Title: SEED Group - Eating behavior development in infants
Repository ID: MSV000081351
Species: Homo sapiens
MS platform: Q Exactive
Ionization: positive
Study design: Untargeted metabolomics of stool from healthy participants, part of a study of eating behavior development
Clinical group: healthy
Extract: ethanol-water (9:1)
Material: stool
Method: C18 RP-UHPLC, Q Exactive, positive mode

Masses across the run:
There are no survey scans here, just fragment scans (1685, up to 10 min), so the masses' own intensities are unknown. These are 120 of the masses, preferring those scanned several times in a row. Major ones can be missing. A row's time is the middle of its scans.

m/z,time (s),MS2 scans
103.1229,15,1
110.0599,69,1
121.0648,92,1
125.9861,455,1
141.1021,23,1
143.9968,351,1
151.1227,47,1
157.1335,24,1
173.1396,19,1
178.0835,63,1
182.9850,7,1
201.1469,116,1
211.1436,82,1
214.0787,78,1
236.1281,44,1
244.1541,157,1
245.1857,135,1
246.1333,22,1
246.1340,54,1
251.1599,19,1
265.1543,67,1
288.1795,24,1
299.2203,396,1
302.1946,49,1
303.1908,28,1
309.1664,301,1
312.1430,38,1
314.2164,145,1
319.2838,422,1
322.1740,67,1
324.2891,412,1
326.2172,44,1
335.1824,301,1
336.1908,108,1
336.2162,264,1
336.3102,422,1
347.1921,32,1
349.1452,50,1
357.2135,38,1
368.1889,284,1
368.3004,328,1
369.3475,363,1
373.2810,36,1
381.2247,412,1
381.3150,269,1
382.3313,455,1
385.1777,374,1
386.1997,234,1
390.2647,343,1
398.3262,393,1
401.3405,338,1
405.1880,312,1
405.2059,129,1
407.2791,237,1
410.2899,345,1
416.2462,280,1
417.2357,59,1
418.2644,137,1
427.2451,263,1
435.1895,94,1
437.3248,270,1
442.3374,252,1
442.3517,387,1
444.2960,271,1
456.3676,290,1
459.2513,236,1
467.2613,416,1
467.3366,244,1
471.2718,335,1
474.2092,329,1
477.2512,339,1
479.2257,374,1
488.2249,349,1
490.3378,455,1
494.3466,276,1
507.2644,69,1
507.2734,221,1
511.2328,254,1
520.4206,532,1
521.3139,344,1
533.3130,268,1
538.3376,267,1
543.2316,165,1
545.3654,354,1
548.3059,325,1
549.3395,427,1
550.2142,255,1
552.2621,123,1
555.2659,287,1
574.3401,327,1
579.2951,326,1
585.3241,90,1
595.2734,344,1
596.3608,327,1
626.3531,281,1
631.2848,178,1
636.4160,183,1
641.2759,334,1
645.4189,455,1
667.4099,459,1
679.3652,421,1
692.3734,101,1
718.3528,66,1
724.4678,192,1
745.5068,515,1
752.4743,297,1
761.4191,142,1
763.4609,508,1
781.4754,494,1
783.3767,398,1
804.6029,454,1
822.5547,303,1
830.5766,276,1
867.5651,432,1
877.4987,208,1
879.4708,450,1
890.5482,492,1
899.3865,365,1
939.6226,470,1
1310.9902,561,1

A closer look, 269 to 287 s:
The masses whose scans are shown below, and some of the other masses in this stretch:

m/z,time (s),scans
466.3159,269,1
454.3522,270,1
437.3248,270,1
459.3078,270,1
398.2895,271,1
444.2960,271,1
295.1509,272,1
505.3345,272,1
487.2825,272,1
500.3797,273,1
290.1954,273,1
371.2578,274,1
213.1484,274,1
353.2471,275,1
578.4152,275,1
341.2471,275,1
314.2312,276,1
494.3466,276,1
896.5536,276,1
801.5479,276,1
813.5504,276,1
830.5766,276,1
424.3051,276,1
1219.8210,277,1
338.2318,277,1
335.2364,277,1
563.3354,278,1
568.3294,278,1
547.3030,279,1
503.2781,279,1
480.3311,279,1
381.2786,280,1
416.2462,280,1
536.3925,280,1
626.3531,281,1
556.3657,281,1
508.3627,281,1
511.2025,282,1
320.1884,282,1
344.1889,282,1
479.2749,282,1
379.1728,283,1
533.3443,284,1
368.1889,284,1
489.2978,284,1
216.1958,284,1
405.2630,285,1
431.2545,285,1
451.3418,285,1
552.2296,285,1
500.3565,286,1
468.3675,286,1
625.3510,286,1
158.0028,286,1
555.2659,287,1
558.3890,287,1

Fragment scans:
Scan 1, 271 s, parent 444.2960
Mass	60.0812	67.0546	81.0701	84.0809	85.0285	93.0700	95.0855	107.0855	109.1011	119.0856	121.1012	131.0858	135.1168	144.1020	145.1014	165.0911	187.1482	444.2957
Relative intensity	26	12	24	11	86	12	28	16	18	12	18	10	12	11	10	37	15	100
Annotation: Likely formula C23H41NO7 ([M+H]+, ion C23H42NO7+).
Peak assignments: m/z 444.2957 C23H42NO7+ precursor; m/z 187.1482 C14H19+; m/z 165.0911 C10H13O2+; m/z 145.1014 C11H13+; m/z 144.1020 C7H14NO2+; m/z 135.1168 C10H15+; m/z 131.0858 C10H11+; m/z 119.0856 C9H11+; m/z 109.1011 C8H13+; m/z 107.0855 C8H11+; m/z 95.0855 C7H11+; m/z 93.0700 C7H9+; m/z 85.0285 C4H5O2+; m/z 84.0809 C5H10N+; m/z 81.0701 C6H9+; m/z 67.0546 C5H7+; m/z 60.0812 C3H10N+

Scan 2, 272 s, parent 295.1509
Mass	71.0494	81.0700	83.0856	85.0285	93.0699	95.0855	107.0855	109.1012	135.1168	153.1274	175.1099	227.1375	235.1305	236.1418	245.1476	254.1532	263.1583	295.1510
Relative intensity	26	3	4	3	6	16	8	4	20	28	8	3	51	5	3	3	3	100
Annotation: Likely formula C14H24O5 ([M+Na]+, ion C14H24NaO5+). This scan alone may not settle the call.
Peak assignments: m/z 295.1510 C14H24NaO5+ precursor; m/z 235.1305 C12H20NaO3+ (loss of C2H4O2); m/z 175.1099 C10H16NaO+ (loss of C4H8O4); m/z 153.1274 C10H17O+ (loss of C4H7NaO4); m/z 135.1168 C10H15+ (loss of C4H9NaO5); m/z 109.1012 C8H13+ (loss of C6H11NaO5); m/z 107.0855 C8H11+ (loss of C6H13NaO5); m/z 95.0855 C7H11+; m/z 93.0699 C7H9+; m/z 85.0285 C4H5O2+; m/z 83.0856 C6H11+; m/z 81.0700 C6H9+; m/z 71.0494 C4H7O+

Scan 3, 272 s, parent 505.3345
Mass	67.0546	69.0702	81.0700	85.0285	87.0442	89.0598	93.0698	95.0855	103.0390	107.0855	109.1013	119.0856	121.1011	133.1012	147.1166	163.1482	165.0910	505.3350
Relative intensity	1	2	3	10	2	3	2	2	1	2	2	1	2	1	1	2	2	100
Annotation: Likely PPG (8), CC(O)COC(C)COC(C)COC(C)COC(C)COC(C)COC(C)COC(C)CO (C24H50O9, [M+Na]+). Class: Organooxygen compounds. Another ion of the same compound would help confirm this.
Peak assignments: m/z 505.3350 C24H50NaO9+ precursor; m/z 165.0910 C10H13O2+; m/z 163.1482 C12H19+; m/z 147.1166 C11H15+; m/z 133.1012 C10H13+; m/z 119.0856 C9H11+; m/z 109.1013 C8H13+; m/z 107.0855 C8H11+; m/z 103.0390 C4H7O3+; m/z 95.0855 C7H11+; m/z 93.0698 C7H9+; m/z 89.0598 C4H9O2+ (piece *COC(C)CO); m/z 87.0442 C4H7O2+; m/z 85.0285 C4H5O2+; m/z 81.0700 C6H9+; m/z 69.0702 C5H9+; m/z 67.0546 C5H7+

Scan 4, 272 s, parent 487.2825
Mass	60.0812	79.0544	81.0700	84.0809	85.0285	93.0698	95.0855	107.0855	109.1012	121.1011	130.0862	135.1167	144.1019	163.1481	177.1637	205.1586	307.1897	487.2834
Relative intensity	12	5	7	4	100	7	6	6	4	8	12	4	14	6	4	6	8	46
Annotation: By mass alone: 163.1481 C12H19+, 144.1019 C7H14NO2+, 130.0862 C6H12NO2+, 107.0855 C8H11+, 95.0855 C7H11+, 93.0698 C7H9+, 85.0285 C4H5O2+, 81.0700 C6H9+, 60.0812 C3H10N+. Commonly read as 85.0285 (the acylcarnitine marker), though other structures fit. Ranked ion formulas (unconfirmed): C24H43N2O6S+, score 0.27. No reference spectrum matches.

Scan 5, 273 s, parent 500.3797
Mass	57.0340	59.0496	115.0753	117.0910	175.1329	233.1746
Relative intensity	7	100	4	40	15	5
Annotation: Elutes with scan 3, and the two masses fit one molecule, C24H50O9, as [M+Na]+ there and [M+NH4]+ here. Likely PPG (8), CC(O)COC(C)COC(C)COC(C)COC(C)COC(C)COC(C)COC(C)CO (C24H50O9, [M+NH4]+). Class: Organooxygen compounds.
Structure candidates for C24H50O9 [M+NH4]+, most likely first: PPG (8), CC(O)COC(C)COC(C)COC(C)COC(C)COC(C)COC(C)COC(C)CO 72%; CC(O)COC(C)COC(C)COC(C)COCC(C)OCC(C)OCC(C)OCC(C)O 6%; other 22%
Peak assignments: m/z 233.1746 C12H25O4+; m/z 175.1329 C9H19O3+; m/z 117.0910 C6H13O2+; m/z 59.0496 C3H7O+; m/z 57.0340 C3H5O+

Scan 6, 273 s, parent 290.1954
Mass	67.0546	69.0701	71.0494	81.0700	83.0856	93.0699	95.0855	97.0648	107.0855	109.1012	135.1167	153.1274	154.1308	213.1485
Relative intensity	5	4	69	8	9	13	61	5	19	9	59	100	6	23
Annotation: Appears at about the same time as scan 2, and together they fit one molecule, C14H24O5, as [M+Na]+ there and [M+NH4]+ here. That would make the ion C14H28NO5+.
Peak assignments: m/z 213.1485 C12H21O3+ (loss of C2H7NO2); m/z 153.1274 C10H17O+ (loss of C4H11NO4); m/z 135.1167 C10H15+; m/z 109.1012 C8H13+ (loss of C6H15NO5); m/z 107.0855 C8H11+; m/z 97.0648 C6H9O+ (loss of C8H19NO4); m/z 95.0855 C7H11+ (loss of C7H17NO5); m/z 93.0699 C7H9+; m/z 83.0856 C6H11+; m/z 81.0700 C6H9+; m/z 71.0494 C4H7O+; m/z 67.0546 C5H7+

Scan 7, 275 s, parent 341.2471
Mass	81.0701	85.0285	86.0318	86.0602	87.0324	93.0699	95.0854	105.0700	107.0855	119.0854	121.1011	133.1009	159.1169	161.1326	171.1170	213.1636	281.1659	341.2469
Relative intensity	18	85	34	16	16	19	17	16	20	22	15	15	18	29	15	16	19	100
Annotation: Best ion formula, uncertain: C23H33O2+.
Peak assignments: m/z 341.2469 C23H33O2+ precursor; m/z 213.1636 C16H21+ (loss of C7H12O2); m/z 171.1170 C13H15+ (loss of C10H18O2); m/z 161.1326 C12H17+ (loss of C11H16O2); m/z 159.1169 C12H15+ (loss of C11H18O2); m/z 133.1009 C10H13+; m/z 119.0854 C9H11+; m/z 107.0855 C8H11+; m/z 105.0700 C8H9+; m/z 95.0854 C7H11+; m/z 93.0699 C7H9+; m/z 85.0285 C4H5O2+; m/z 81.0701 C6H9+

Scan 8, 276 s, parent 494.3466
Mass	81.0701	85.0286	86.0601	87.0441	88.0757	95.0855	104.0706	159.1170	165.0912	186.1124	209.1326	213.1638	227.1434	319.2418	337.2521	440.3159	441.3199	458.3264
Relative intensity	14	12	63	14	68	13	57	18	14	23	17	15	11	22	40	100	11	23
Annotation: Likely formula C28H47NO6 ([M+H]+, ion C28H48NO6+). Class: Steroids and steroid derivatives.
Structure candidates for C28H47NO6 [M+H]+, most likely first: CCOC(=O)CNC(=O)CCC(C)C1CCC2C3C(O)CC4CC(O)CCC4(C)C3CC(O)C12C 5%; CC(CCC(=O)NCCCC(=O)O)C1CCC2C3C(O)CC4CC(O)CCC4(C)C3CC(O)C12C (in silico) 5%; other 90%
Peak assignments: m/z 458.3264 C28H44NO4+ (loss of 2 H2O); m/z 440.3159 C28H42NO3+ (loss of 3 H2O); m/z 227.1434 C16H19O+; m/z 213.1638 C16H21+; m/z 209.1326 C16H17+; m/z 186.1124 C9H16NO3+; m/z 165.0912 C10H13O2+; m/z 159.1170 C12H15+; m/z 104.0706 C4H10NO2+; m/z 95.0855 C7H11+; m/z 88.0757 C4H10NO+; m/z 87.0441 C4H7O2+; m/z 86.0601 C4H8NO+; m/z 85.0286 C4H5O2+; m/z 81.0701 C6H9+

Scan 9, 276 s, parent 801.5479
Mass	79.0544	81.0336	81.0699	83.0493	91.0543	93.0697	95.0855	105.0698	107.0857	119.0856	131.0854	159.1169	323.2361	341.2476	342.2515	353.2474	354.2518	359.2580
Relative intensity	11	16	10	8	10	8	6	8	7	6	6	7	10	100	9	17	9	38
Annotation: By mass alone: 159.1169 C12H15+, 131.0854 C10H11+, 119.0856 C9H11+, 107.0857 C8H11+, 105.0698 C8H9+, 95.0855 C7H11+, 93.0697 C7H9+, 91.0543 C7H7+, 83.0493 C5H7O+, 81.0699 C6H9+, 81.0336 C5H5O+, 79.0544 C6H7+. No formula scored well. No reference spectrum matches.

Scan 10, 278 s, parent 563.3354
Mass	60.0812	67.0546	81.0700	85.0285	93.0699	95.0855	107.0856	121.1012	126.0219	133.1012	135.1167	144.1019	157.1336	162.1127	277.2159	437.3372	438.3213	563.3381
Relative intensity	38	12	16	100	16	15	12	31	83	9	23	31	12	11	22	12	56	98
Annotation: Likely formula C27H50N2O8S ([M+H]+, ion C27H51N2O8S+).
Structure candidates for C27H50N2O8S [M+H]+, most likely first: C[N+](C)(C)CC(CC(=O)[O-])OC(=O)CCCCCCCC=CCCCCCCCC(=O)NCCS(=O)(=O)O (in silico) 19%; other 81%
Peak assignments: m/z 563.3381 C27H51N2O8S+ precursor; m/z 438.3213 C25H44NO5+ (loss of C2H7NO3S); m/z 437.3372 C25H45N2O4+ (loss of C2H6O4S); m/z 277.2159 C18H29O2+; m/z 162.1127 C7H16NO3+; m/z 157.1336 C8H17N2O+; m/z 144.1019 C7H14NO2+; m/z 135.1167 C10H15+; m/z 133.1012 C10H13+; m/z 126.0219 C2H8NO3S+; m/z 107.0856 C8H11+; m/z 95.0855 C7H11+; m/z 93.0699 C7H9+; m/z 85.0285 C4H5O2+; m/z 81.0700 C6H9+; m/z 67.0546 C5H7+; m/z 60.0812 C3H10N+

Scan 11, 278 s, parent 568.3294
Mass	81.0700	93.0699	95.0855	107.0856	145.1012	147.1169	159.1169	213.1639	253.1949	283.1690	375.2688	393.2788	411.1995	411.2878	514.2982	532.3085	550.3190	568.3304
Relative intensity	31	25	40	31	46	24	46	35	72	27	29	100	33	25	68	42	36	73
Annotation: Composition C30H50NO7S+; not identified further.
Peak assignments: m/z 568.3304 C30H50NO7S+ precursor; m/z 550.3190 C30H48NO6S+ (loss of H2O); m/z 532.3085 C30H46NO5S+ (loss of 2 H2O); m/z 514.2982 C30H44NO4S+ (loss of 3 H2O); m/z 411.2878 C27H39O3+; m/z 393.2788 C27H37O2+; m/z 375.2688 C27H35O+; m/z 283.1690 C19H23O2+; m/z 253.1949 C19H25+; m/z 213.1639 C16H21+; m/z 159.1169 C12H15+; m/z 147.1169 C11H15+; m/z 145.1012 C11H13+; m/z 107.0856 C8H11+; m/z 95.0855 C7H11+; m/z 93.0699 C7H9+; m/z 81.0700 C6H9+

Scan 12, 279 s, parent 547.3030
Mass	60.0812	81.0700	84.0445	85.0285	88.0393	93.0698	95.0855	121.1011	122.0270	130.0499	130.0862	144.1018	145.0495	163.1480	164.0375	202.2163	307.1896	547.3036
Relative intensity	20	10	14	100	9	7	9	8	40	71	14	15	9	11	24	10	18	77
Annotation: By mass alone: 163.1480 C12H19+, 145.0495 C6H9O4+, 144.1018 C7H14NO2+, 130.0862 C6H12NO2+, 130.0499 C5H8NO3+, 95.0855 C7H11+, 93.0698 C7H9+, 88.0393 C3H6NO2+, 85.0285 C4H5O2+, 84.0445 C4H6NO+, 81.0700 C6H9+, 60.0812 C3H10N+. Commonly read as 85.0285 (the acylcarnitine marker), though other structures fit. Ranked ion formulas (unconfirmed): C26H47N2O8S+, score 0.10. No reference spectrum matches.

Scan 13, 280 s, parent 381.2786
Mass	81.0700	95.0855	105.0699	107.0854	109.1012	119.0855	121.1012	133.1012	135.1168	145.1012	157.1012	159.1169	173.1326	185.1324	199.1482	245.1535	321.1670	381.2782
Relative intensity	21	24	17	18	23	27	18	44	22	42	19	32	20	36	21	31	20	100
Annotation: Composition C26H37O2+; not identified further.
Peak assignments: m/z 381.2782 C26H37O2+ precursor; m/z 245.1535 C16H21O2+ (loss of C10H16); m/z 199.1482 C15H19+ (loss of C11H18O2); m/z 185.1324 C14H17+ (loss of C12H20O2); m/z 173.1326 C13H17+; m/z 159.1169 C12H15+; m/z 157.1012 C12H13+; m/z 145.1012 C11H13+; m/z 135.1168 C10H15+; m/z 133.1012 C10H13+; m/z 119.0855 C9H11+; m/z 109.1012 C8H13+; m/z 107.0854 C8H11+; m/z 105.0699 C8H9+; m/z 95.0855 C7H11+; m/z 81.0700 C6H9+

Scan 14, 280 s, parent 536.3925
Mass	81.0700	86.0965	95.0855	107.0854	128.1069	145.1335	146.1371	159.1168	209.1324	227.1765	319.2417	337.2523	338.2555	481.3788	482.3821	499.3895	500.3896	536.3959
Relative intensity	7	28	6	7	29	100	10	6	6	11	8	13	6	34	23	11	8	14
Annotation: Best ion formula, uncertain: C31H54NO6+. This scan alone may not settle the call.

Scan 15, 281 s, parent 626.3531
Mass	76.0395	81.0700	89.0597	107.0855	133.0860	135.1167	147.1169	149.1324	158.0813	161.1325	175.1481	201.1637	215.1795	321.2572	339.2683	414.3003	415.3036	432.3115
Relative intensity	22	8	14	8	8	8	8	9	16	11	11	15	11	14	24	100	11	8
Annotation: Likely formula C32H51NO11 ([M+H]+, ion C32H52NO11+). Class: Steroids and steroid derivatives.
Structure candidates for C32H51NO11 [M+H]+, most likely first: Glycochenodeoxycholic acid 3-glucuronide, CC(CCC(=O)NCC(=O)O)C1CCC2C3C(O)CC4CC(OC5OC(C(=O)O)C(O)C(O)C5O)CCC4(C)C3CCC12C 17%; CC(CCC(=O)NCC(=O)O)C1CCC2C3CCC4CC(OC5OC(C(=O)O)C(O)C(O)C5O)CCC4(C)C3CC(O)C12C (in silico) 12%; other 71%
Peak assignments: m/z 432.3115 C26H42NO4+ (loss of C6H10O7); m/z 414.3003 C26H40NO3+; m/z 339.2683 C24H35O+; m/z 321.2572 C24H33+; m/z 215.1795 C16H23+; m/z 201.1637 C15H21+; m/z 175.1481 C13H19+; m/z 161.1325 C12H17+; m/z 158.0813 C7H12NO3+; m/z 149.1324 C11H17+; m/z 147.1169 C11H15+; m/z 135.1167 C10H15+; m/z 133.0860 C6H13O3+; m/z 107.0855 C8H11+; m/z 89.0597 C4H9O2+; m/z 81.0700 C6H9+; m/z 76.0395 C2H6NO2+

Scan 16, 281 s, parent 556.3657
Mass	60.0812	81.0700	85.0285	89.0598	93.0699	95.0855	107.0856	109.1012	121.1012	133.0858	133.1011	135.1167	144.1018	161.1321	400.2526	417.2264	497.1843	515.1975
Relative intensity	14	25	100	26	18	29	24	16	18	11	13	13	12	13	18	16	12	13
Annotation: Best ion formula, uncertain: C30H54NO6S+.
Peak assignments: m/z 400.2526 C21H38NO4S+ (loss of C9H16O2); m/z 161.1321 C12H17+; m/z 144.1018 C7H14NO2+; m/z 135.1167 C10H15+; m/z 133.1011 C10H13+; m/z 109.1012 C8H13+; m/z 107.0856 C8H11+; m/z 95.0855 C7H11+; m/z 93.0699 C7H9+; m/z 85.0285 C4H5O2+; m/z 81.0700 C6H9+; m/z 60.0812 C3H10N+

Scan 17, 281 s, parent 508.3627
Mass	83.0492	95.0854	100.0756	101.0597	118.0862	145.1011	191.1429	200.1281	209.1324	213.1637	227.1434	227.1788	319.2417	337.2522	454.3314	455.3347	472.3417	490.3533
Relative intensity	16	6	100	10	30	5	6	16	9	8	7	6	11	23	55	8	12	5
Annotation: [M+H]+ of C29H49NO6; probably Val-CA, CC(C)C(NC(=O)CCC(C)C1CCC2C3C(O)CC4CC(O)CCC4(C)C3CC(O)C12C)C(=O)O or a near isomer. Class: Steroids and steroid derivatives.
Peak assignments: m/z 490.3533 C29H48NO5+ (loss of H2O); m/z 472.3417 C29H46NO4+ (loss of 2 H2O); m/z 454.3314 C29H44NO3+ (loss of 3 H2O); m/z 227.1788 C17H23+; m/z 227.1434 C16H19O+; m/z 213.1637 C16H21+; m/z 209.1324 C16H17+; m/z 200.1281 C10H18NO3+; m/z 191.1429 C13H19O+; m/z 145.1011 C11H13+; m/z 118.0862 C5H12NO2+; m/z 101.0597 C5H9O2+; m/z 100.0756 C5H10NO+; m/z 95.0854 C7H11+; m/z 83.0492 C5H7O+

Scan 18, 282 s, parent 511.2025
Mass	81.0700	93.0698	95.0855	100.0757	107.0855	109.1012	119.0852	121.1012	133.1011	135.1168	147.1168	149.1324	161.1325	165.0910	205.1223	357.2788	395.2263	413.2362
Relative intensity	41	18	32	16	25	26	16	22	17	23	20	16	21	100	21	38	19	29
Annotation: By mass alone: 161.1325 C12H17+, 149.1324 C11H17+, 147.1168 C11H15+, 135.1168 C10H15+, 133.1011 C10H13+, 119.0852 C9H11+, 109.1012 C8H13+, 107.0855 C8H11+, 100.0757 C5H10NO+, 95.0855 C7H11+, 93.0698 C7H9+, 81.0700 C6H9+. No formula scored well. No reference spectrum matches.

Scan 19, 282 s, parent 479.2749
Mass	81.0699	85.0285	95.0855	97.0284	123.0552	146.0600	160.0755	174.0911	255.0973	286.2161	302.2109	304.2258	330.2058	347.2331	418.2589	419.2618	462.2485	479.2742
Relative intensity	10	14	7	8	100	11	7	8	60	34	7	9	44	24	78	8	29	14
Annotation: Best ion formula, uncertain: C25H39N2O7+.
Peak assignments: m/z 479.2742 C25H39N2O7+ precursor; m/z 462.2485 C25H36NO7+ (loss of NH3); m/z 418.2589 C24H36NO5+ (loss of CH3NO2); m/z 347.2331 C20H31N2O3+ (loss of C5H8O4); m/z 330.2058 C20H28NO3+ (loss of C5H11NO4); m/z 302.2109 C19H28NO2+ (loss of C6H11NO5); m/z 286.2161 C19H28NO+ (loss of C6H11NO6); m/z 255.0973 C11H15N2O5+; m/z 174.0911 C11H12NO+; m/z 160.0755 C10H10NO+; m/z 146.0600 C9H8NO+; m/z 123.0552 C6H7N2O+; m/z 97.0284 C5H5O2+; m/z 95.0855 C7H11+; m/z 85.0285 C4H5O2+; m/z 81.0699 C6H9+

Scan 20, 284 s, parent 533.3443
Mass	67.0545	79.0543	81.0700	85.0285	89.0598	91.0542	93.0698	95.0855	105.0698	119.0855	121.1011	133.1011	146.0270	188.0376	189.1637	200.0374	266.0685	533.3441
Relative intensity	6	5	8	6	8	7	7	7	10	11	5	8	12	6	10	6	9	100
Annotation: By mass alone: 133.1011 C10H13+, 119.0855 C9H11+, 105.0698 C8H9+, 95.0855 C7H11+, 93.0698 C7H9+, 91.0542 C7H7+, 89.0598 C4H9O2+, 85.0285 C4H5O2+, 81.0700 C6H9+, 79.0543 C6H7+, 67.0545 C5H7+. Commonly read as 91.0542 (benzyl or tropylium), 89.0598 (polyethylene glycol unit), though other structures fit. No formula scored well. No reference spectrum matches.

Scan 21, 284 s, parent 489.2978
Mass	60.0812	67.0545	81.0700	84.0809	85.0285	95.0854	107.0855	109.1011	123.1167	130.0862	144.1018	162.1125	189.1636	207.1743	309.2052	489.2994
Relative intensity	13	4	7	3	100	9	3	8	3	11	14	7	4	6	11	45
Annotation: By mass alone: 162.1125 C7H16NO3+, 144.1018 C7H14NO2+, 130.0862 C6H12NO2+, 109.1011 C8H13+, 95.0854 C7H11+, 85.0285 C4H5O2+, 81.0700 C6H9+, 60.0812 C3H10N+. Commonly read as 85.0285 (the acylcarnitine marker), though other structures fit. No formula scored well. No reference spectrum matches.

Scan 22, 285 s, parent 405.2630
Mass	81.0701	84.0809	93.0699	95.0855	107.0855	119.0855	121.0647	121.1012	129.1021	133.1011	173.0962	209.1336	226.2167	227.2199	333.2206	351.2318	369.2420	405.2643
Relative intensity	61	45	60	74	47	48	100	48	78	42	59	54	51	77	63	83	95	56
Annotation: Neutral losses: 2 H2O to 369.2420, 3 H2O to 351.2318. By mass alone: 133.1011 C10H13+, 129.1021 C6H13N2O+, 121.0647 C8H9O+, 119.0855 C9H11+, 107.0855 C8H11+, 95.0855 C7H11+, 93.0699 C7H9+, 84.0809 C5H10N+, 81.0701 C6H9+. Commonly read as 84.0809 (lysine or pipecolate immonium), though other structures fit. No formula scored well. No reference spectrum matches.

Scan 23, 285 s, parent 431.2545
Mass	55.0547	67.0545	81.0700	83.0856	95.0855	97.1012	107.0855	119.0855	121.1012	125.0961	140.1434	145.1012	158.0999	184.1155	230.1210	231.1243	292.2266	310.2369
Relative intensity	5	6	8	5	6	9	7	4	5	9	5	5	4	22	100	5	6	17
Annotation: Best ion formula, uncertain: C27H36NaO3+. Another ion of the same compound would help confirm this. Some main peaks are unassigned, so the spectrum may be mixed.

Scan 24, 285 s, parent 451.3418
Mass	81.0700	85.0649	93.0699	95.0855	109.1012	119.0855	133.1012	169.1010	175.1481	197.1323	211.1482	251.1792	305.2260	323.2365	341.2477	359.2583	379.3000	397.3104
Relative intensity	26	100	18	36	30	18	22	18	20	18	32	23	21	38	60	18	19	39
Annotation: Composition C27H47O5+; not identified further. This scan alone may not settle the call.
Peak assignments: m/z 397.3104 C27H41O2+ (loss of 3 H2O); m/z 379.3000 C27H39O+; m/z 211.1482 C16H19+; m/z 197.1323 C15H17+; m/z 175.1481 C13H19+; m/z 169.1010 C13H13+; m/z 133.1012 C10H13+; m/z 119.0855 C9H11+; m/z 109.1012 C8H13+; m/z 95.0855 C7H11+; m/z 93.0699 C7H9+; m/z 85.0649 C5H9O+; m/z 81.0700 C6H9+

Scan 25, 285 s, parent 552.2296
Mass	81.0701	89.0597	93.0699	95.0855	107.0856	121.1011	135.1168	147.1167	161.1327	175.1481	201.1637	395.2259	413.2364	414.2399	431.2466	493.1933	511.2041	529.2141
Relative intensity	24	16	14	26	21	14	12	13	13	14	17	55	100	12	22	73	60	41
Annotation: By mass alone: 161.1327 C12H17+, 147.1167 C11H15+, 135.1168 C10H15+, 107.0856 C8H11+, 95.0855 C7H11+, 93.0699 C7H9+, 89.0597 C4H9O2+, 81.0701 C6H9+. Commonly read as 89.0597 (polyethylene glycol unit), though other structures fit. No formula scored well. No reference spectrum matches.

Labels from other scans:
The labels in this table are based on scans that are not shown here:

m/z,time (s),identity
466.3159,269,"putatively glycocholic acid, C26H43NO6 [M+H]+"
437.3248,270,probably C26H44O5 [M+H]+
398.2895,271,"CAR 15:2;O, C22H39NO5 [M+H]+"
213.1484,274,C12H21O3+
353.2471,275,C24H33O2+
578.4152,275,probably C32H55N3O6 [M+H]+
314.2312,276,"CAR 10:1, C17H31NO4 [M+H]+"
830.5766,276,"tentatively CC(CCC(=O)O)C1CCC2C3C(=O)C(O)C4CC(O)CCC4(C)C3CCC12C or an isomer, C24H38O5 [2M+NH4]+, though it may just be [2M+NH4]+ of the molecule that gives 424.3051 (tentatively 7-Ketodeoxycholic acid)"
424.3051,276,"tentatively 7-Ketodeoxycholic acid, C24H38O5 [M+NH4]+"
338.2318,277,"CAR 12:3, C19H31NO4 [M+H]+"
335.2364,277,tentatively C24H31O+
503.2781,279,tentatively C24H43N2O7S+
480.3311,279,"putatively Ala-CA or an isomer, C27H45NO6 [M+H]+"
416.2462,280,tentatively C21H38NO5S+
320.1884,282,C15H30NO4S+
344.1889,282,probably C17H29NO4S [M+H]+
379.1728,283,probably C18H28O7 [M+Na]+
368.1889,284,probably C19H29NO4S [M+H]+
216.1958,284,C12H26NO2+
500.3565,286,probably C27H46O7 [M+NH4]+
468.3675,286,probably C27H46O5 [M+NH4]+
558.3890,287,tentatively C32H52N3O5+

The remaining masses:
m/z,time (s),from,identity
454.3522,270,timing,probably [M+NH4]+ of the molecule that gives 437.3248 (C26H44O5)
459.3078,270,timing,probably [M+Na]+ of the molecule that gives 437.3248 (C26H44O5)
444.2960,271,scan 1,probably C23H41NO7 [M+H]+
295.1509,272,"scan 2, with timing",probably [M+Na]+ of the molecule that gives 290.1954 (C14H24O5)
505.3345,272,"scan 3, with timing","probably [M+Na]+ of the molecule that gives 500.3797 (likely PPG (8)), usually a lab contaminant"
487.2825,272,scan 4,no label
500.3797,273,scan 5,"likely PPG (8), C24H50O9 [M+NH4]+, usually a lab contaminant"
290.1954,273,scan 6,probably C14H24O5 [M+NH4]+
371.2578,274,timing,probably [M+H-2H2O]+ of the molecule that gives 424.3051 (tentatively 7-Ketodeoxycholic acid)
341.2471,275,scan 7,tentatively C23H33O2+
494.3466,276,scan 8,probably C28H47NO6 [M+H]+
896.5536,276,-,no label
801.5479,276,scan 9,no label
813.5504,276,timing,probably [2M+H]+ of the molecule that gives 424.3051 (tentatively 7-Ketodeoxycholic acid)
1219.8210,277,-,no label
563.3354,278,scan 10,probably C27H50N2O8S [M+H]+
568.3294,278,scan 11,C30H50NO7S+
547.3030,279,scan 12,no label
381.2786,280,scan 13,C26H37O2+
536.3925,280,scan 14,tentatively C31H54NO6+
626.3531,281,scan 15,probably C32H51NO11 [M+H]+
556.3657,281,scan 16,tentatively C30H54NO6S+
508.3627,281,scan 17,"likely Val-CA or an isomer, C29H49NO6 [M+H]+"
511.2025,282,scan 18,no label
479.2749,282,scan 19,tentatively C25H39N2O7+
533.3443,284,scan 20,no label
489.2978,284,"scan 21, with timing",probably [M+K]+ of the molecule that gives 468.3675 (C27H46O5)
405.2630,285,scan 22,no label
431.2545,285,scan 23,tentatively C27H36NaO3+ (the spectrum may be mixed)
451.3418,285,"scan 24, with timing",probably [M+H]+ of the molecule that gives 468.3675 (C27H46O5)
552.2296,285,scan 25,no label
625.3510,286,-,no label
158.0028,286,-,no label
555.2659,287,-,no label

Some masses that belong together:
- At 270 s, 3 masses probably come from one molecule, C26H44O5: 437.3248 [M+H]+, 459.3078 [M+Na]+ and 454.3522 [M+NH4]+.
- At 273 s, 2 masses probably come from one molecule, likely PPG (8) (C24H50O9), usually a lab contaminant: 500.3797 [M+NH4]+ and 505.3345 [M+Na]+.
- At 273 s, 2 masses probably come from one molecule, C14H24O5: 290.1954 [M+NH4]+ and 295.1509 [M+Na]+.
- At 276 s, 3 masses probably come from one molecule, tentatively 7-Ketodeoxycholic acid (C24H38O5): 424.3051 [M+NH4]+, 371.2578 [M+H-2H2O]+ and 813.5504 [2M+H]+.
- At 286 s, 3 masses probably come from one molecule, C27H46O5: 468.3675 [M+NH4]+, 451.3418 [M+H]+ and 489.2978 [M+K]+.